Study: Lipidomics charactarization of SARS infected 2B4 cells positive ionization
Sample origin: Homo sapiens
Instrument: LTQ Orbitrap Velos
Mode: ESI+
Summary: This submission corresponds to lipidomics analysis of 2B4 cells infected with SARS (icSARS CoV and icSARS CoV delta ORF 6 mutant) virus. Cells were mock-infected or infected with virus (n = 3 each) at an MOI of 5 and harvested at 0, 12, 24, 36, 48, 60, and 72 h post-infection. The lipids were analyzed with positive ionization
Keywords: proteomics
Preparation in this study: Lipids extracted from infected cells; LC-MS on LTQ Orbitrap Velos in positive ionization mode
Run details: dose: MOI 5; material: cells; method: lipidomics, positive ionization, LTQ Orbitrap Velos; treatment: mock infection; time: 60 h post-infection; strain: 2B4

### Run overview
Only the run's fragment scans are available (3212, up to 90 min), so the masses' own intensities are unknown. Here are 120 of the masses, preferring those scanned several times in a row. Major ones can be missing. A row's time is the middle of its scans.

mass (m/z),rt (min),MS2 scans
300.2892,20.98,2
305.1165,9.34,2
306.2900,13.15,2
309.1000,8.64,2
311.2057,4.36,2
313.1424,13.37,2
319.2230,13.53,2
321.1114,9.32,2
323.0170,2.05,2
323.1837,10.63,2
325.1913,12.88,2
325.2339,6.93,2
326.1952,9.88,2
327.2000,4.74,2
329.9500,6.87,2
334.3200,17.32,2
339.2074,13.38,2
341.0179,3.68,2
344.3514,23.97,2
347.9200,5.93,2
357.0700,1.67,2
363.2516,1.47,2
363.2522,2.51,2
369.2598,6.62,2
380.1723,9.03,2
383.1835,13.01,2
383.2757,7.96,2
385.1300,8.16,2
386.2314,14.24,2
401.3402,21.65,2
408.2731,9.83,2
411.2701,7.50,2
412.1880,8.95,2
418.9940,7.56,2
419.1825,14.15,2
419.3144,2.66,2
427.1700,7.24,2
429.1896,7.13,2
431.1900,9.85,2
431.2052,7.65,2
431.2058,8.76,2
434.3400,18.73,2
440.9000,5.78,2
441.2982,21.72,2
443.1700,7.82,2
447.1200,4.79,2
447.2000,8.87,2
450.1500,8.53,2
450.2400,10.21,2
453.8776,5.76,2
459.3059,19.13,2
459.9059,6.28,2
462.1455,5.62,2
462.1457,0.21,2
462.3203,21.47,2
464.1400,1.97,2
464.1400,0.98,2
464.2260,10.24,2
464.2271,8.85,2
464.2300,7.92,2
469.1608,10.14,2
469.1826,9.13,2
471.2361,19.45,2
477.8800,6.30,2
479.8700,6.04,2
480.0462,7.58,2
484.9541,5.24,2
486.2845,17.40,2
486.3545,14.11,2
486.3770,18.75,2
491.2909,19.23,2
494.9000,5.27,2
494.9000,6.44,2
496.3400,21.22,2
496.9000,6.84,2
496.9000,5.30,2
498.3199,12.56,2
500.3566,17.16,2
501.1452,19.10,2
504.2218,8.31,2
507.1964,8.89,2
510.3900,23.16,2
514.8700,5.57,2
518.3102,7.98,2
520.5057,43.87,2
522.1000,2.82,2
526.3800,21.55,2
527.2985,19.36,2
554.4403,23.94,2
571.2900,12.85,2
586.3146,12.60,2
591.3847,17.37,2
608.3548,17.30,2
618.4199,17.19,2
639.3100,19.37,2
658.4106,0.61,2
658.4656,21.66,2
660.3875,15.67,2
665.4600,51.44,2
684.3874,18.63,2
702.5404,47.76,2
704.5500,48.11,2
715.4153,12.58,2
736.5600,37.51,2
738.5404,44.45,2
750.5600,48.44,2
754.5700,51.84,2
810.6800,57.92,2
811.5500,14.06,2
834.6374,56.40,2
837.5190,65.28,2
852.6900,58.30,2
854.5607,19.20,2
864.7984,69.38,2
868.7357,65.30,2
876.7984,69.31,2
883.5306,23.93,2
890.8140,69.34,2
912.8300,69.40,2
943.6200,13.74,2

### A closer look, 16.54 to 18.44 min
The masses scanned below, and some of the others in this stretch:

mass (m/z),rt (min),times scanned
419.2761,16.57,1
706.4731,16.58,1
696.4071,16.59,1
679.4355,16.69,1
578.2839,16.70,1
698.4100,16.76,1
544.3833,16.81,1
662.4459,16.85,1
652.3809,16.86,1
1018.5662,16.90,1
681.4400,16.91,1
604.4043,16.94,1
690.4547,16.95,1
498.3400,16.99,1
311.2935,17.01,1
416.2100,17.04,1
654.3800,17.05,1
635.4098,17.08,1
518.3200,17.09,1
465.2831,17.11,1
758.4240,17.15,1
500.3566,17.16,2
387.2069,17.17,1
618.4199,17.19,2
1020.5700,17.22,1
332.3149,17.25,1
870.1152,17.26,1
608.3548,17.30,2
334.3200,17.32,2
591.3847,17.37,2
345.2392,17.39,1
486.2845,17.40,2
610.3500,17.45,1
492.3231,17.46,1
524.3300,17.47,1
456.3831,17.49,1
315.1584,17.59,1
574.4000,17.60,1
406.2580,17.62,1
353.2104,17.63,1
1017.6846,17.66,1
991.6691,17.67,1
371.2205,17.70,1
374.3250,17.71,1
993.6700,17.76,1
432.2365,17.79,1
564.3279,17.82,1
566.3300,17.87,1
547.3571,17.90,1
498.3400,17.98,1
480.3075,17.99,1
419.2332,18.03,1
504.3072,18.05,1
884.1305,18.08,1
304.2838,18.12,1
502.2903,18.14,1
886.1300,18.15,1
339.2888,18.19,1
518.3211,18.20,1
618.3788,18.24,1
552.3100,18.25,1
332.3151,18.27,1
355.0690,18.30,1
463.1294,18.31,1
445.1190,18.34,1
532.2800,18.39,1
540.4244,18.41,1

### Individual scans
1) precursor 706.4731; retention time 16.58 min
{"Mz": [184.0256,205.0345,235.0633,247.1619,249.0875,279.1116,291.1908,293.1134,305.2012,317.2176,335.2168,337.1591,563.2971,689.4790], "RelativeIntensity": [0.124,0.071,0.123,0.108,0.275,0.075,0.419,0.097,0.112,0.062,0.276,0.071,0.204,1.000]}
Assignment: Best ion formula, uncertain: C36H68NO12+. A better scan would help confirm this. Some main peaks are unassigned, so the spectrum may be mixed.

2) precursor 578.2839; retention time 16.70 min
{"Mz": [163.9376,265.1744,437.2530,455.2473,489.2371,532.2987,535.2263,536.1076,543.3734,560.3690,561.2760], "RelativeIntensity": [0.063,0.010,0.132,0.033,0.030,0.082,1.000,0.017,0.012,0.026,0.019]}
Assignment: Best ion formula, uncertain: C28H46NNaO8P+.

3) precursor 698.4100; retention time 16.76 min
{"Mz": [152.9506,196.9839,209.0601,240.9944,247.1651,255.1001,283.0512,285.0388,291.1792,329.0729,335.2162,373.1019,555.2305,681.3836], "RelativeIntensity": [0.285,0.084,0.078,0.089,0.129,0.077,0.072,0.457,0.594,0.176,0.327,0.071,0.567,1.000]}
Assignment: Neutral losses: NH3 to 681.3836. Formula: undetermined. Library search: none.

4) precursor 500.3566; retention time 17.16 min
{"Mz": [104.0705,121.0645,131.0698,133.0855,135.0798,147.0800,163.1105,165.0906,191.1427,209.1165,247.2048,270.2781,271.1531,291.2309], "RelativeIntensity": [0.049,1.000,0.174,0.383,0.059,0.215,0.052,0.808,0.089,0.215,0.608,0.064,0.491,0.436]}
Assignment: [M+NH4]+ of C27H46O7; a weak lead is CCCCCCCCCc1ccc(OCCOCCOCCOCCOCCC(=O)OC)cc1 or something close to it. Confidence 0.52.
Structure candidates for C27H46O7 [M+NH4]+, most likely first:
- CCCCCCCCCc1ccc(OCCOCCOCCOCCOCCC(=O)OC)cc1, p=0.41
- CCCCCCCCCc1ccc(OCCOCCOCCOCCOCCCC(=O)O)cc1, p=0.04
- other, p=0.55
Peak assignments:
- 121.0645 = C8H9O+
- 131.0698 = C6H11O3+
- 135.0798 = C9H11O+
- 147.0800 = C10H11O+
- 163.1105 = C11H15O+
- 165.0906 = C10H13O2+
- 191.1427 = C13H19O+
- 209.1165 = C12H17O3+
- 247.2048 = C17H27O+
- 270.2781 = C17H36NO+
- 271.1531 = C14H23O5+
- 291.2309 = C19H31O2+

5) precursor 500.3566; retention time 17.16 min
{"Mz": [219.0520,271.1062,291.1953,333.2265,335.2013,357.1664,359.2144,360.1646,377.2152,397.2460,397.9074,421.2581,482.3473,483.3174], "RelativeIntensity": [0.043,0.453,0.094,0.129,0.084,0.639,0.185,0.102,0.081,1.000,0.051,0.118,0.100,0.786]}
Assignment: Composition C27H50NO7+; not identified further. A better scan would help confirm this.

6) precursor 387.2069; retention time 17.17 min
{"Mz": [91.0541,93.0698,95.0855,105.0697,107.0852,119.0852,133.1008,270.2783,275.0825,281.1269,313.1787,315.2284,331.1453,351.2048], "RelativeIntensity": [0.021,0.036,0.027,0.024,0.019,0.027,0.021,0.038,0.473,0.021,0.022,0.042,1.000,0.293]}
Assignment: Ion C24H32ClO2+, likely [M+H]+ of C24H31ClO2; structure open. Confidence 0.75.
Structure candidates for C24H31ClO2 [M+H]+, most likely first:
- CC(C)(C)C1=CC(=C2C=C(C(C)(C)C)C(=O)C(C(C)(C)C)=C2)C=C(Cl)C1=O, p=0.45
- other, p=0.55
Peak assignments:
- 275.0825 = C16H16ClO2+ (loss of C8H16)
- 315.2284 = C21H31O2+ (loss of C3HCl)
- 331.1453 = C20H24ClO2+ (loss of C4H8)

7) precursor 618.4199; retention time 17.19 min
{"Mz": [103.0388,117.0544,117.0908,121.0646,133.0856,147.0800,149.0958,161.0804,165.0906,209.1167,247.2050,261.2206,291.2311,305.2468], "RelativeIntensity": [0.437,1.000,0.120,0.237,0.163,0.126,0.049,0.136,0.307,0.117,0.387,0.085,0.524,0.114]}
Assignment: [M+NH4]+ of C32H56O10; a weak lead is CCCCCCCCCc1ccc(OCCOCCOCCOCCOCCOCCOCCOCC(=O)OC)cc1 or something close to it. Confidence 0.52.
Structure candidates for C32H56O10 [M+NH4]+, most likely first:
- CCCCCCCCCc1ccc(OCCOCCOCCOCCOCCOCCOCCOCC(=O)OC)cc1, p=0.35
- CCCCCCCCCc1ccc(OCCOCCOCCOCCOCCOCCOCCOCCC(=O)O)cc1, p=0.23
- other, p=0.42
Peak assignments:
- 103.0388 = C4H7O3+
- 117.0544 = C5H9O3+
- 117.0908 = C6H13O2+
- 121.0646 = C8H9O+
- 133.0856 = C6H13O3+
- 147.0800 = C10H11O+
- 149.0958 = C10H13O+
- 161.0804 = C7H13O4+
- 165.0906 = C10H13O2+
- 209.1167 = C12H17O3+
- 247.2050 = C17H27O+
- 261.2206 = C18H29O+
- 291.2311 = C19H31O2+
- 305.2468 = C20H33O2+

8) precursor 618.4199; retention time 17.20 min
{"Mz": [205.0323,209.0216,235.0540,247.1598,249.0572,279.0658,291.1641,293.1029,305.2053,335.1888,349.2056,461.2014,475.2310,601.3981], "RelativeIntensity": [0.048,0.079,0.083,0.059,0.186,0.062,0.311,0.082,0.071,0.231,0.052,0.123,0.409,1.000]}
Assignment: Best ion formula, uncertain: C32H60NO10+. A better scan would help confirm this. Confidence 0.90.
Peak assignments:
- 205.0323 = C7H9O7+
- 293.1029 = C15H17O6+
- 601.3981 = C32H57O10+ (loss of NH3)

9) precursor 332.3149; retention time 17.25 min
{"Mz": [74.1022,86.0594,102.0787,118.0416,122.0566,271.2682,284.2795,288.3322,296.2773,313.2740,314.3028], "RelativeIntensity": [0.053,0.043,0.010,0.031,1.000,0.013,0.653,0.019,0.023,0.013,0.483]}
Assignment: Composition C19H42NO3+; not identified further. Some main peaks are unassigned, so the spectrum may be mixed.

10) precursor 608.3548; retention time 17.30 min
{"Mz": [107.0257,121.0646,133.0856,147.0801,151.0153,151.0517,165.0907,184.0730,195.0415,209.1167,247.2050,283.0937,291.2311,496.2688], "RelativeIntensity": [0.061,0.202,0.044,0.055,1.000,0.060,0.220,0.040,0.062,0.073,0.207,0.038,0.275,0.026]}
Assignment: Ranked ion formulas (unconfirmed): C29H55NO10P+, score 0.08. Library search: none.

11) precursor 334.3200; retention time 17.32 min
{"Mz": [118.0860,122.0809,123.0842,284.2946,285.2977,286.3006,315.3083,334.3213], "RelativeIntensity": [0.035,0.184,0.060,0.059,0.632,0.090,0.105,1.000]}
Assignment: Best ion formula, uncertain: C19H42NO3+. The selected precursor is its M+2 isotope peak.

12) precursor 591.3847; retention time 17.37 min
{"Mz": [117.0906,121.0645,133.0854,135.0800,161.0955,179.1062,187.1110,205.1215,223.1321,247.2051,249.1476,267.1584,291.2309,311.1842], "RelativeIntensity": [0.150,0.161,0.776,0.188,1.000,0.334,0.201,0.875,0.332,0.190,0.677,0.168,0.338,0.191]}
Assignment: Ranked ion formulas (unconfirmed): C34H55O8+, score 0.15. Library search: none.

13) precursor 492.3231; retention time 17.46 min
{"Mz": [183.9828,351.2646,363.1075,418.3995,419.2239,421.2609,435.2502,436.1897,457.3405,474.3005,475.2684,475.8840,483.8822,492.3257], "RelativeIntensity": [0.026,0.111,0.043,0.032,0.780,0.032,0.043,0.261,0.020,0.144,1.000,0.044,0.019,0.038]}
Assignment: Best ion formula, uncertain: C28H47NO4P+. A better scan would help confirm this. Some main peaks are unassigned, so the spectrum may be mixed.

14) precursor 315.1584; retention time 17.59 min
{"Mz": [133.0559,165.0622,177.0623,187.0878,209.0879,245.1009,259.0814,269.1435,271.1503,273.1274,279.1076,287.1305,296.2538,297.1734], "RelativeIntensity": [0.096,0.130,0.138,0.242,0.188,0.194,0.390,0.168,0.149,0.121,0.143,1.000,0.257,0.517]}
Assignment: Best ion formula, uncertain: C19H23O4+. A better scan would help confirm this.

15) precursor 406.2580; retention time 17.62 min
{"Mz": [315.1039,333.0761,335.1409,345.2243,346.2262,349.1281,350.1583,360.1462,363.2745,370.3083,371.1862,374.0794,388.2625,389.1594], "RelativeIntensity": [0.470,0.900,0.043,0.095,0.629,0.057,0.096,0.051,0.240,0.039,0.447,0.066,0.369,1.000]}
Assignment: Best ion formula, uncertain: C23H36NO5+. A better scan would help confirm this. Some main peaks are unassigned, so the spectrum may be mixed.

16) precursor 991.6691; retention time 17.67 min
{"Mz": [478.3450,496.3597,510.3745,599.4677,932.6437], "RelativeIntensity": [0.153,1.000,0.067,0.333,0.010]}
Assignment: Best ion formula, uncertain: C48H101N2O14P2+. A better scan would help confirm this. Confidence 0.81.

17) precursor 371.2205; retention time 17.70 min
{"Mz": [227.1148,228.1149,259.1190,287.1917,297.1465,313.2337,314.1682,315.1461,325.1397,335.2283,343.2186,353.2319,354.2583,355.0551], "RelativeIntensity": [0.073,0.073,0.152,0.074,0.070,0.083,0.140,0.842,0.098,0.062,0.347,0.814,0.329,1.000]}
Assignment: Best ion formula, uncertain: C23H31O4+. A better scan would help confirm this. Some main peaks are unassigned, so the spectrum may be mixed.

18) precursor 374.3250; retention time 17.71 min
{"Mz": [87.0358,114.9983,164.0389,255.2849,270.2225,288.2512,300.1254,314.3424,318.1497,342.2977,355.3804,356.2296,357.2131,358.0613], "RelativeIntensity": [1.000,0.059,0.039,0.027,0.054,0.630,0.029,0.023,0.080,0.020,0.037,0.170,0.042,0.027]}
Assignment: Best ion formula, uncertain: C21H44NO4+. A better scan would help confirm this. Some main peaks are unassigned, so the spectrum may be mixed.

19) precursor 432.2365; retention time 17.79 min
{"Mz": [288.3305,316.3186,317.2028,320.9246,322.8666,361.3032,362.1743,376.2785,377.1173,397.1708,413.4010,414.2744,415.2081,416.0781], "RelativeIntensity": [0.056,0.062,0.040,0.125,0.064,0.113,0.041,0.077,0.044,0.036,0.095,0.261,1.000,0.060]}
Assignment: Neutral losses: NH3 to 415.2081. Ranked ion formulas (unconfirmed): C19H34N3O8+, score 0.14. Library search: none.

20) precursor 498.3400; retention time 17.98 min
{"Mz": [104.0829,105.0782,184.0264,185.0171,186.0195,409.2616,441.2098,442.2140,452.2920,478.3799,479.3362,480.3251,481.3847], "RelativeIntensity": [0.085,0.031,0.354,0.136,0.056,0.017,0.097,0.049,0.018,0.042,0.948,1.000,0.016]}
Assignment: Best ion formula, uncertain: C27H48NO7+. A better scan would help confirm this. Some main peaks are unassigned, so the spectrum may be mixed.

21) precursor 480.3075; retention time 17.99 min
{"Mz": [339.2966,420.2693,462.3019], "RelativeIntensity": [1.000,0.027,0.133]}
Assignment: Composition C23H47NO7P+; not identified further. A better scan would help confirm this.

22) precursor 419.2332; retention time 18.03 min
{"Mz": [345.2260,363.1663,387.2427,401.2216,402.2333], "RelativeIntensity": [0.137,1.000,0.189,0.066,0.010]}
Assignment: Best ion formula, uncertain: C24H36O4P+. May be an in-source fragment. Some main peaks are unassigned, so the spectrum may be mixed.

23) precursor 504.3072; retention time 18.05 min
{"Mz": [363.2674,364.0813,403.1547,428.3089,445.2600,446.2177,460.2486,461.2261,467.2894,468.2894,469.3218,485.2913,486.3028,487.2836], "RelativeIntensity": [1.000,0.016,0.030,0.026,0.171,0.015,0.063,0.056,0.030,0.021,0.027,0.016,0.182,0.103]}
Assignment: Tentatively the lipid LPE 20:3 (C25H46NO7P, [M+H]+). A better scan would help confirm this. Confidence 0.59.
Peak assignments:
- 363.2674 = C19H40O4P+ (loss of C6H7NO3)
- 460.2486 = C22H39NO7P+ (loss of C3H8)
- 486.3028 = C25H45NO6P+ (loss of H2O)
- 487.2836 = C25H44O7P+ (loss of NH3)

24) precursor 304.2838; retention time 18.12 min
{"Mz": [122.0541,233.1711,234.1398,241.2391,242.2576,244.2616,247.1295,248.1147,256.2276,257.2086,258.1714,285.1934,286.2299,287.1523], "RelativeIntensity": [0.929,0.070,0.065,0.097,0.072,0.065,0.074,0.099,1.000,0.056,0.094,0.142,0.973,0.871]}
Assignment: Best ion formula, uncertain: C17H38NO3+. A better scan would help confirm this. Some main peaks are unassigned, so the spectrum may be mixed.

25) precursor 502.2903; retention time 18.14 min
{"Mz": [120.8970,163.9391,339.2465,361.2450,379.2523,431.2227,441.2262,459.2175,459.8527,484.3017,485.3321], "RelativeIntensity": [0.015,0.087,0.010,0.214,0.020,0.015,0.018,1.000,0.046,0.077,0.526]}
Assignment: Composition C23H46NNaO7P+; not identified further. A better scan would help confirm this. Some main peaks are unassigned, so the spectrum may be mixed.

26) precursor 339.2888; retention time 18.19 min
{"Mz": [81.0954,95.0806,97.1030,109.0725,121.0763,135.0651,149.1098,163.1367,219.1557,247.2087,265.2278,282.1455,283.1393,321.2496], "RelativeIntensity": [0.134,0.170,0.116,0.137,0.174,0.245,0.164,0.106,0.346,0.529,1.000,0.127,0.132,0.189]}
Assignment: Best ion formula, uncertain: C21H39O3+. A better scan would help confirm this. Some main peaks are unassigned, so the spectrum may be mixed.

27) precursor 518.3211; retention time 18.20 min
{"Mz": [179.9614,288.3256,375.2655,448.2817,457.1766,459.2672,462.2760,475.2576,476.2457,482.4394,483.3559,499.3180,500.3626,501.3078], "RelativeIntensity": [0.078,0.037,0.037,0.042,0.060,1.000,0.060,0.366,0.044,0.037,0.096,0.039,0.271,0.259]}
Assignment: Tentatively the lipid LPC 16:0 (C24H50NO7P, [M+Na]+). A better scan would help confirm this. Confidence 0.54.

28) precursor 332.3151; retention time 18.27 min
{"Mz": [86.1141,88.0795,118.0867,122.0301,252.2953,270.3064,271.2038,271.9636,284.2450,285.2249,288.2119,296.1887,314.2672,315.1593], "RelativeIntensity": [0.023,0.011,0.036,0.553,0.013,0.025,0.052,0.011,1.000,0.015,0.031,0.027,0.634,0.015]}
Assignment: Composition C19H42NO3+; not identified further. A better scan would help confirm this. Some main peaks are unassigned, so the spectrum may be mixed.

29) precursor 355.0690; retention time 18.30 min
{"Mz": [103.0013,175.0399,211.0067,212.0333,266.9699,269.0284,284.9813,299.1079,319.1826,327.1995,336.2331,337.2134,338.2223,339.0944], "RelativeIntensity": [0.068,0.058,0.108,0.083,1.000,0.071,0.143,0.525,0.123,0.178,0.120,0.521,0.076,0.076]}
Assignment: Likely siloxane background ion. A better scan would help confirm this. Confidence 0.93.

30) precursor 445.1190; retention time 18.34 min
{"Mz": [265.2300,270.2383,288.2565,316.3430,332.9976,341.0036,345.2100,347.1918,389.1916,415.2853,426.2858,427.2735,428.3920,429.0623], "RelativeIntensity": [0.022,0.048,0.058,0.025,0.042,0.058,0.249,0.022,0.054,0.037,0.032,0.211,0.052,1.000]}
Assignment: Likely siloxane background ion. A better scan would help confirm this. Confidence 0.93.

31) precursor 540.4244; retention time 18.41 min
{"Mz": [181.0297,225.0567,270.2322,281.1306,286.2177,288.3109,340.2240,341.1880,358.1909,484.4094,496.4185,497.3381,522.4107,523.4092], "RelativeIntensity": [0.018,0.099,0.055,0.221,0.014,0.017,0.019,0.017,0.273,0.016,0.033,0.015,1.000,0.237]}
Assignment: Best ion formula, uncertain: C31H58NO6+. A better scan would help confirm this. Confidence 0.72.
Peak assignments:
- 522.4107 = C31H56NO5+ (loss of H2O)

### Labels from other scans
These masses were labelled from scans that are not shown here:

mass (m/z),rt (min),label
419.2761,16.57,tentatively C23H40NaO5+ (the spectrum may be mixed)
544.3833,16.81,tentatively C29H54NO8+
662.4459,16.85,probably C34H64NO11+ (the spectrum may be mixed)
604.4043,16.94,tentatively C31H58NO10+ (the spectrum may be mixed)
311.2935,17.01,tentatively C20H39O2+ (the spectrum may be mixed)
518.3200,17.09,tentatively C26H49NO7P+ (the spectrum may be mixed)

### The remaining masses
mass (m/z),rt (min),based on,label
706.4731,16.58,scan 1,tentatively C36H68NO12+ (the spectrum may be mixed)
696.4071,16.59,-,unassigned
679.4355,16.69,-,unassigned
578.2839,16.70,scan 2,tentatively C28H46NNaO8P+
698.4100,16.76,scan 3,unassigned
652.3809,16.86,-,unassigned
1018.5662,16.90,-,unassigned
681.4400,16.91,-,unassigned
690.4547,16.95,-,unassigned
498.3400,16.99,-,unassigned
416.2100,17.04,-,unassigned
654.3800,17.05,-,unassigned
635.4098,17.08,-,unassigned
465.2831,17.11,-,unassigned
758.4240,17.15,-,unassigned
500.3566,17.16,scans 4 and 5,"tentatively CCCCCCCCCc1ccc(OCCOCCOCCOCCOCCC(=O)OC)cc1 or an isomer, C27H46O7 [M+NH4]+, usually a lab contaminant"
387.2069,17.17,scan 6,probably C24H31ClO2 [M+H]+
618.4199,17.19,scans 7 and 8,"tentatively CCCCCCCCCc1ccc(OCCOCCOCCOCCOCCOCCOCCOCC(=O)OC)cc1 or an isomer, C32H56O10 [M+NH4]+, usually a lab contaminant"
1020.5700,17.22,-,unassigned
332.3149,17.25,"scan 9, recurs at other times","probably C19H42NO3+ (the spectrum may be mixed) (perhaps background, or a peak's tail)"
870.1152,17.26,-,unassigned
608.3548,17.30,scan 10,unassigned
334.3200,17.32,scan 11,perhaps an isotope peak of C19H42NO3+
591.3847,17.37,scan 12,unassigned
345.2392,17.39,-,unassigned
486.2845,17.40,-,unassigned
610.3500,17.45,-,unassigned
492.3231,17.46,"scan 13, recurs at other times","tentatively C28H47NO4P+ (the spectrum may be mixed) (perhaps background, or a peak's tail)"
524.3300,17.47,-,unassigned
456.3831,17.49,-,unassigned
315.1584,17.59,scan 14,tentatively C19H23O4+
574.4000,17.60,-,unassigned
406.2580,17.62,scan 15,tentatively C23H36NO5+ (the spectrum may be mixed)
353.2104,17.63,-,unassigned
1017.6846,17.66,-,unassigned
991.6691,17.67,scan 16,tentatively C48H101N2O14P2+
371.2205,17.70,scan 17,tentatively C23H31O4+ (the spectrum may be mixed)
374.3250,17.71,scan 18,tentatively C21H44NO4+ (the spectrum may be mixed)
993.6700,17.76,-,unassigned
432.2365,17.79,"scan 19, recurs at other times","unassigned (perhaps background, or a peak's tail)"
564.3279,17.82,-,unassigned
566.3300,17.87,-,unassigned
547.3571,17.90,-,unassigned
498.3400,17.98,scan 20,tentatively C27H48NO7+ (the spectrum may be mixed)
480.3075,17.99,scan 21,probably C23H47NO7P+
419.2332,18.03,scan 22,tentatively C24H36O4P+ (the spectrum may be mixed)
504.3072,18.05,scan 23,"tentatively LPE 20:3, C25H46NO7P [M+H]+"
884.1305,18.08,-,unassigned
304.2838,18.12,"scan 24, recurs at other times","tentatively C17H38NO3+ (the spectrum may be mixed) (perhaps background, or a peak's tail)"
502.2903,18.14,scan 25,probably C23H46NNaO7P+ (the spectrum may be mixed)
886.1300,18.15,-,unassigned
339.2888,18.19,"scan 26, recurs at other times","tentatively C21H39O3+ (the spectrum may be mixed) (perhaps background, or a peak's tail)"
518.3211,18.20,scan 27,"tentatively LPC 16:0, C24H50NO7P [M+Na]+"
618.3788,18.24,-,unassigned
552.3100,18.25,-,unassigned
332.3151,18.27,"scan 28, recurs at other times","probably C19H42NO3+ (the spectrum may be mixed) (perhaps background, or a peak's tail)"
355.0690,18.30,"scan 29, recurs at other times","probably a siloxane background ion (perhaps background, or a peak's tail)"
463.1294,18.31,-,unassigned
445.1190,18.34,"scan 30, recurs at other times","probably a siloxane background ion (perhaps background, or a peak's tail)"
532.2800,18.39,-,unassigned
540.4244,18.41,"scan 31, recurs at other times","tentatively C31H58NO6+ (perhaps background, or a peak's tail)"